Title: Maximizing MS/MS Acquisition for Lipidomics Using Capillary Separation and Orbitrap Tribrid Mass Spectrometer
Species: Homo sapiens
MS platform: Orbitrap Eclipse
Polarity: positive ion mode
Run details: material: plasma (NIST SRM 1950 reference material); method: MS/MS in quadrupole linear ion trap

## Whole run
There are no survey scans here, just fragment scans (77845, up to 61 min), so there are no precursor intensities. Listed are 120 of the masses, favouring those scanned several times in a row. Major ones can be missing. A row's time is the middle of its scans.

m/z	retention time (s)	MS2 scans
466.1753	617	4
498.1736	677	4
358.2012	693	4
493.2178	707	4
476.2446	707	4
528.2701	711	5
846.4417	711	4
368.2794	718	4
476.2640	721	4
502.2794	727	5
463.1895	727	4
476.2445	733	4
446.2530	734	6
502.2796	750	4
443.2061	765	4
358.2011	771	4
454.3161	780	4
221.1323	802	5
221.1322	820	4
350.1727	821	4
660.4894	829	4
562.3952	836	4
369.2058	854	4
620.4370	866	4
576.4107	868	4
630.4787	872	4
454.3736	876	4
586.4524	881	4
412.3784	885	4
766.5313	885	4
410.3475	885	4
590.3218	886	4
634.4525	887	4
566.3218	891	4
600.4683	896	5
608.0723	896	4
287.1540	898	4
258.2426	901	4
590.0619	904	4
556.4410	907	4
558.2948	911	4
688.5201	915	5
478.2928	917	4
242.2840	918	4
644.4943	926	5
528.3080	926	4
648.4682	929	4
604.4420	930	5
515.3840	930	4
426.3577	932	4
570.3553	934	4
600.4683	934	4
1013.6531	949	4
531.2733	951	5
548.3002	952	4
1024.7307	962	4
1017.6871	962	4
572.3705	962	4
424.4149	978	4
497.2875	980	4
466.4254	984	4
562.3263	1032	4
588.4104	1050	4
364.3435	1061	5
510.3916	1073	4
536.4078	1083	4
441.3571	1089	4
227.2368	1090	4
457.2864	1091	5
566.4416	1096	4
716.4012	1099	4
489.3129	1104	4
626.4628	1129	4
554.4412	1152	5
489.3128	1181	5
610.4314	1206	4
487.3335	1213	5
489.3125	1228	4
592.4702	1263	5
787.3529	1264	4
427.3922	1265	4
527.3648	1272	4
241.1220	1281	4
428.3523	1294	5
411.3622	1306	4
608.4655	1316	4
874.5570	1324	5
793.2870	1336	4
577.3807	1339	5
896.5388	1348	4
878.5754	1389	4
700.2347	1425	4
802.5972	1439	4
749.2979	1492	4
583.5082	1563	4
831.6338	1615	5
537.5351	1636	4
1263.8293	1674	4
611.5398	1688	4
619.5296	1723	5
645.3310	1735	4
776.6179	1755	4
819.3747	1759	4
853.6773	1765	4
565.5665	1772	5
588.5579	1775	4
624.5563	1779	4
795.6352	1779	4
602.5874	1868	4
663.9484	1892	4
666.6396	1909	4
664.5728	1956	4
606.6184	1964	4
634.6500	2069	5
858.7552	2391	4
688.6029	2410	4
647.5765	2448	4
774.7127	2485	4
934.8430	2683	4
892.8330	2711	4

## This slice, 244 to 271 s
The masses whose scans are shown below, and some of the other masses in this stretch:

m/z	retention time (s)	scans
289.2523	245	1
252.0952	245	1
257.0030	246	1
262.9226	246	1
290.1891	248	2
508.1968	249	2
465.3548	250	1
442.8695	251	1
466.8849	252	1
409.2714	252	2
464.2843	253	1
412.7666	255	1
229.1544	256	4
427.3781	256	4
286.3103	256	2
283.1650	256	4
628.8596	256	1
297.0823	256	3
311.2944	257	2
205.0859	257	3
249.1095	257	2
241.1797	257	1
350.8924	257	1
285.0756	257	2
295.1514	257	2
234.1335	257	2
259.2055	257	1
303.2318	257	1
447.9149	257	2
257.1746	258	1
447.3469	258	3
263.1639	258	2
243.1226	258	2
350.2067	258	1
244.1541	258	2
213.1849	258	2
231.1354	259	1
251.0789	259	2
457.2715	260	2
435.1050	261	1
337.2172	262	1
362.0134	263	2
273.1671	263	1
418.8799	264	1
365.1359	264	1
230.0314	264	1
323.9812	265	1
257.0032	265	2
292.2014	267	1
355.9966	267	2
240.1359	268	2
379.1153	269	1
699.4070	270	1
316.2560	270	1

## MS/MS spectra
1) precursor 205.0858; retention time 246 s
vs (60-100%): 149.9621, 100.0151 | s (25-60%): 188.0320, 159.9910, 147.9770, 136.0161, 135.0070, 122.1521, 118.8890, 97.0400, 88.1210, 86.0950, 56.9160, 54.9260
No confident match or formula.

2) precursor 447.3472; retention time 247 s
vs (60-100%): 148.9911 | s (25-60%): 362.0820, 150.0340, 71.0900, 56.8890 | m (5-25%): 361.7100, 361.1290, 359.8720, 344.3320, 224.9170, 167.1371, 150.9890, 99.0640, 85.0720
Ion formula probably C28H47O4+. Much of the strong signal is not assigned to this ion.

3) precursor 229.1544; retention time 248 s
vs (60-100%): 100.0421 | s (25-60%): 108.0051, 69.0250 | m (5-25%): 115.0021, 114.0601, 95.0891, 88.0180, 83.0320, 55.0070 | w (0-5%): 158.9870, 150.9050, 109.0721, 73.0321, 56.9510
Ion formula probably C11H21N2O3+. This scan alone may not settle the call. Much of the strong signal is not assigned to this ion.

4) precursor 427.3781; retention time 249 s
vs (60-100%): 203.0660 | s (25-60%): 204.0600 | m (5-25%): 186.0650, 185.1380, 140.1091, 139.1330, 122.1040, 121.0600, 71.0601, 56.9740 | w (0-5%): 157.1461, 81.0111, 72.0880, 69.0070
The ion is C26H51O4+. This scan alone may not settle the call. Much of the strong signal is not assigned to this ion.

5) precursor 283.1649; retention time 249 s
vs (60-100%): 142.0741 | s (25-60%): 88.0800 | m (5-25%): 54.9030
Ion formula probably C14H23N2O4+. This scan alone may not settle the call.

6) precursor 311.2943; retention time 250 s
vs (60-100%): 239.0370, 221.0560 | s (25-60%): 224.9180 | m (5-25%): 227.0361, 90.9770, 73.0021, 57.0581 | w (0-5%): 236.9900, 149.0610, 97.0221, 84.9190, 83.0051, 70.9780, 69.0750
Ion formula probably C20H39O2+. Much of the strong signal is not assigned to this ion.

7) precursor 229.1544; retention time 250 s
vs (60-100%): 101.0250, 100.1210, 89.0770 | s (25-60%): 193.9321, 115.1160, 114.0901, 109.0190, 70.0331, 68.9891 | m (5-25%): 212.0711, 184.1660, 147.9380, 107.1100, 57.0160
Ion formula probably C11H21N2O3+. This scan alone may not settle the call. Much of the strong signal is not assigned to this ion.

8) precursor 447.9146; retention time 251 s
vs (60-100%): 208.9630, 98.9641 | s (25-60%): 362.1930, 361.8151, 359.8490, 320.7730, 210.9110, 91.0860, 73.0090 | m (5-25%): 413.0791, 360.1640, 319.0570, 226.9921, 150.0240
Unassigned.

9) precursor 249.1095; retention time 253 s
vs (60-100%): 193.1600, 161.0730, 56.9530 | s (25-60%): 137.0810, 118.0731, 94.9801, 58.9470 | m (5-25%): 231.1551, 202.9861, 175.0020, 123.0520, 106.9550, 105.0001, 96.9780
Ion formula probably C12H18NaO4+. Another ion of the same compound would help confirm this. Much of the strong signal is not assigned to this ion.

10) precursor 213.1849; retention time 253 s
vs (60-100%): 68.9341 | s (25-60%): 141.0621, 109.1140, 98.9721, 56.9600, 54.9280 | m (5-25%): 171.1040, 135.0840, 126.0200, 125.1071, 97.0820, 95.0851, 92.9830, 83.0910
Ion formula probably C13H25O2+. Much of the strong signal is not assigned to this ion.

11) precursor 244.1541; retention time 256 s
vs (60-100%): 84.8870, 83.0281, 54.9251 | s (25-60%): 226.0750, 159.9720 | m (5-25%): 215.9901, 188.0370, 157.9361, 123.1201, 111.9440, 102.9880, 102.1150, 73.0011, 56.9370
The ion is C12H22NO4+. This scan alone may not settle the call. Much of the strong signal is not assigned to this ion.

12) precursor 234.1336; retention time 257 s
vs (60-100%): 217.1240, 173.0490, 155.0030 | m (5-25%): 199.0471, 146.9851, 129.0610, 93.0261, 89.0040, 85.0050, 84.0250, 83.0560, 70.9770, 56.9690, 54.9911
Ion formula probably C10H20NO5+. Much of the strong signal is not assigned to this ion.

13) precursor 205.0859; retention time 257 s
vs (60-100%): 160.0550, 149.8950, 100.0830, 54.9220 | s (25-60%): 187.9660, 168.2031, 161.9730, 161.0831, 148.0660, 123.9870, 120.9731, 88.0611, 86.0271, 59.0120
Ion formula probably C12H13O3+. This scan alone may not settle the call. Much of the strong signal is not assigned to this ion.

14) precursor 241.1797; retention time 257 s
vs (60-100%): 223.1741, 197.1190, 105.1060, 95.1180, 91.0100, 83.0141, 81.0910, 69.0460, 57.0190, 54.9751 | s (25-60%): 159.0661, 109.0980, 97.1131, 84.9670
Unknown.

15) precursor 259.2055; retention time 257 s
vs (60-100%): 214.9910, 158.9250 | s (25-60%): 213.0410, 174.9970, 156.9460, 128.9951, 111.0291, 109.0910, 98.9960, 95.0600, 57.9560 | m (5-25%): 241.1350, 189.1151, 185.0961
Not annotated.

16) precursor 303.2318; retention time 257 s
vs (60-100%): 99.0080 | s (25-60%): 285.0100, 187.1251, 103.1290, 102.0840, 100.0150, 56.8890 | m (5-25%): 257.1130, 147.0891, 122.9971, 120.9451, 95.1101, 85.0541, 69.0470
Ion formula probably C20H31O2+. Much of the strong signal is not assigned to this ion.

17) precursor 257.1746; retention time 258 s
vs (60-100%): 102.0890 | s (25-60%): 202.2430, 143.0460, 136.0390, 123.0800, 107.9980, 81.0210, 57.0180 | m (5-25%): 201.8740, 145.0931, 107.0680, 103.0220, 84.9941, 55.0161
No annotation.

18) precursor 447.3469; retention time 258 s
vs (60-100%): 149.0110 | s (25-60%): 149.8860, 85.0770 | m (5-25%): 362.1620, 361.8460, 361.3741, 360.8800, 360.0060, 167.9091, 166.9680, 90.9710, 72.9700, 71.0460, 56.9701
Ion formula probably C28H47O4+. This scan alone may not settle the call. Much of the strong signal is not assigned to this ion.

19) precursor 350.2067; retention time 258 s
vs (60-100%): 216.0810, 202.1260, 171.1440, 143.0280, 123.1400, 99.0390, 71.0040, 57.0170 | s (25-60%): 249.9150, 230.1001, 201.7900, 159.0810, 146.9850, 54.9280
Unassigned.

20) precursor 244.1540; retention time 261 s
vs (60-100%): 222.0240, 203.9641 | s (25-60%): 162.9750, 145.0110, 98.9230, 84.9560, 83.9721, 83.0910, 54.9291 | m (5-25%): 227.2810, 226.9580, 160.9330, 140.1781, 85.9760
The ion is C12H22NO4+. This scan alone may not settle the call. Much of the strong signal is not assigned to this ion.

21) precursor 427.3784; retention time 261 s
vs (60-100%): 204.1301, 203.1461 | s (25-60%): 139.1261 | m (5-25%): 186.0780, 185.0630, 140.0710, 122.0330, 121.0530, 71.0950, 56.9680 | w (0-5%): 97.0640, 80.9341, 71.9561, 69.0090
The ion is C26H51O4+. This scan alone may not settle the call. Much of the strong signal is not assigned to this ion.

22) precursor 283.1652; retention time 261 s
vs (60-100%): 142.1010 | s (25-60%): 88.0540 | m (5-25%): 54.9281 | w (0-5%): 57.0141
Ion formula probably C14H23N2O4+. This scan alone may not settle the call. Much of the strong signal is not assigned to this ion.

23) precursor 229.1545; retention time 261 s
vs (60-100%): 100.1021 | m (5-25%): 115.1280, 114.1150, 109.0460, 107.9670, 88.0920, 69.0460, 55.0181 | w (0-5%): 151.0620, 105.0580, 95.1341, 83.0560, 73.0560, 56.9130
Ion formula probably C11H21N2O3+. This scan alone may not settle the call. Much of the strong signal is not assigned to this ion.

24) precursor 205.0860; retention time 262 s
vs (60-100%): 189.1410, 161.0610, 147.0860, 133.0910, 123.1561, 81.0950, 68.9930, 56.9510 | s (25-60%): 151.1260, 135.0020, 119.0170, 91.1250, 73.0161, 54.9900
Ion formula probably C12H13O3+. Much of the strong signal is not assigned to this ion.

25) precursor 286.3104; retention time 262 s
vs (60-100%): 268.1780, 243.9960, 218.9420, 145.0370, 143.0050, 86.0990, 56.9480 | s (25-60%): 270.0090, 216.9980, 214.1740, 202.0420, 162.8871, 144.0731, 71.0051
Ion formula probably C18H40NO+. Much of the strong signal is not assigned to this ion.

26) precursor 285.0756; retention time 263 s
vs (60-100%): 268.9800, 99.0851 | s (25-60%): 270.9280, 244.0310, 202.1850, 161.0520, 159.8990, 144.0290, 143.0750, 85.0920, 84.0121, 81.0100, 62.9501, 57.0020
Ion formula probably C16H13O5+. Much of the strong signal is not assigned to this ion.

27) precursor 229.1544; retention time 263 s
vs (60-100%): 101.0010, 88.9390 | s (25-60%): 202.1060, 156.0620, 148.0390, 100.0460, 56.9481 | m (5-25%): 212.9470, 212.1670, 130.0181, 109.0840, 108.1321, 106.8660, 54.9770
Ion formula probably C11H21N2O3+. This scan alone may not settle the call. Much of the strong signal is not assigned to this ion.

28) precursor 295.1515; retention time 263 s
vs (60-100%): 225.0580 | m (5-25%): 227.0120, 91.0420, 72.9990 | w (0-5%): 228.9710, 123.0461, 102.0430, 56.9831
Ion formula probably C14H24NaO5+. Another ion of the same compound would help confirm this. Much of the strong signal is not assigned to this ion.

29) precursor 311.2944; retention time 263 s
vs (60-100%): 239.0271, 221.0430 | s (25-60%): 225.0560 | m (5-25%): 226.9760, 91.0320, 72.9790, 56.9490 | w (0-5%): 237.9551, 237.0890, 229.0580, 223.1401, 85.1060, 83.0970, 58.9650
Ion formula probably C20H39O2+. Much of the strong signal is not assigned to this ion.

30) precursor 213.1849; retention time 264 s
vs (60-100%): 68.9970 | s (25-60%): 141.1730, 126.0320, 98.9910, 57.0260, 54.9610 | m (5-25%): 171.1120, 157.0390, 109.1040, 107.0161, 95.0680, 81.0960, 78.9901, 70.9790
Ion formula probably C13H25O2+. Much of the strong signal is not assigned to this ion.

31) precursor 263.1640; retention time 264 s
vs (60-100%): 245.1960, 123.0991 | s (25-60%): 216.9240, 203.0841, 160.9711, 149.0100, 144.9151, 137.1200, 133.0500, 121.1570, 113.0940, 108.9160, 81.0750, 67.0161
Ion formula probably C16H23O3+. Much of the strong signal is not assigned to this ion.

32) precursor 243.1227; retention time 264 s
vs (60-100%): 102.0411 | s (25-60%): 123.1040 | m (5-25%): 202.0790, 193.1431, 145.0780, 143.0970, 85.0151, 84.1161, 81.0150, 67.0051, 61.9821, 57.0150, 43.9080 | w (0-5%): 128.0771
Ion formula probably C12H19O5+. Another ion of the same compound would help confirm this. Much of the strong signal is not assigned to this ion.

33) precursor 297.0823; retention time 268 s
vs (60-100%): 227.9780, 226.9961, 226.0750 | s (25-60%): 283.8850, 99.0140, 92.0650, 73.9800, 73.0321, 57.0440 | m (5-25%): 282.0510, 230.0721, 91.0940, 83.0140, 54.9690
No annotation.

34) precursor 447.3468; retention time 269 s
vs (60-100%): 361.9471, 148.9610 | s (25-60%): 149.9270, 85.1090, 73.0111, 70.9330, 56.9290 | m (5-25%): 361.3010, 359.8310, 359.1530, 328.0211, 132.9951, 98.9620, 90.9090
Ion formula probably C28H47O4+. Much of the strong signal is not assigned to this ion.

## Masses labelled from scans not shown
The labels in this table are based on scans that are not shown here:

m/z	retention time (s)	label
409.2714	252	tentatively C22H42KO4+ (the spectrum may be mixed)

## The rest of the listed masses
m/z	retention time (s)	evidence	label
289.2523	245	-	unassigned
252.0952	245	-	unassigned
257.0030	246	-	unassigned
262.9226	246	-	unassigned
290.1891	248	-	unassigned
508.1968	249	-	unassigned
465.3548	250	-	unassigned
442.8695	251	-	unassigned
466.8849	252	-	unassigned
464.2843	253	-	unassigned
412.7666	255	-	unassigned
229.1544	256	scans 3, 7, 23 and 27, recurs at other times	tentatively C11H21N2O3+ (the spectrum may be mixed) (perhaps background, or a peak's tail)
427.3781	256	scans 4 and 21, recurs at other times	probably C26H51O4+ (the spectrum may be mixed) (perhaps background, or a peak's tail)
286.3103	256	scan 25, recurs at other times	tentatively C18H40NO+ (the spectrum may be mixed) (perhaps background, or a peak's tail)
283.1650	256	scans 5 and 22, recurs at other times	tentatively C14H23N2O4+ (perhaps background, or a peak's tail)
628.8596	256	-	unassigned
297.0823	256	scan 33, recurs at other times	unassigned (perhaps background, or a peak's tail)
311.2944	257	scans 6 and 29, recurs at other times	tentatively C20H39O2+ (the spectrum may be mixed) (perhaps background, or a peak's tail)
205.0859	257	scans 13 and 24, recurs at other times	tentatively C12H13O3+ (the spectrum may be mixed) (perhaps background, or a peak's tail)
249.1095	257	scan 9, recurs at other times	tentatively C12H18NaO4+ (the spectrum may be mixed) (perhaps background, or a peak's tail)
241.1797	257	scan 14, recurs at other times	unassigned (perhaps background, or a peak's tail)
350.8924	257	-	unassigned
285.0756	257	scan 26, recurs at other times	tentatively C16H13O5+ (the spectrum may be mixed) (perhaps background, or a peak's tail)
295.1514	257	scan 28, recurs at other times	tentatively C14H24NaO5+ (the spectrum may be mixed) (perhaps background, or a peak's tail)
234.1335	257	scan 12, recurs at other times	tentatively C10H20NO5+ (the spectrum may be mixed) (perhaps background, or a peak's tail)
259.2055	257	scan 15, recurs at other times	unassigned (perhaps background, or a peak's tail)
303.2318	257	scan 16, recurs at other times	tentatively C20H31O2+ (the spectrum may be mixed) (perhaps background, or a peak's tail)
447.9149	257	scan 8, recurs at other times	unassigned (perhaps background, or a peak's tail)
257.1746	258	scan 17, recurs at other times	unassigned (perhaps background, or a peak's tail)
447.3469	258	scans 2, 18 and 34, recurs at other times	tentatively C28H47O4+ (the spectrum may be mixed) (perhaps background, or a peak's tail)
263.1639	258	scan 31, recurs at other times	tentatively C16H23O3+ (the spectrum may be mixed) (perhaps background, or a peak's tail)
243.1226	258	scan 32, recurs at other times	tentatively C12H19O5+ (the spectrum may be mixed) (perhaps background, or a peak's tail)
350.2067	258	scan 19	unassigned
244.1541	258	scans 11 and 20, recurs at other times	probably C12H22NO4+ (the spectrum may be mixed) (perhaps background, or a peak's tail)
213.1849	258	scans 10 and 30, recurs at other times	tentatively C13H25O2+ (the spectrum may be mixed) (perhaps background, or a peak's tail)
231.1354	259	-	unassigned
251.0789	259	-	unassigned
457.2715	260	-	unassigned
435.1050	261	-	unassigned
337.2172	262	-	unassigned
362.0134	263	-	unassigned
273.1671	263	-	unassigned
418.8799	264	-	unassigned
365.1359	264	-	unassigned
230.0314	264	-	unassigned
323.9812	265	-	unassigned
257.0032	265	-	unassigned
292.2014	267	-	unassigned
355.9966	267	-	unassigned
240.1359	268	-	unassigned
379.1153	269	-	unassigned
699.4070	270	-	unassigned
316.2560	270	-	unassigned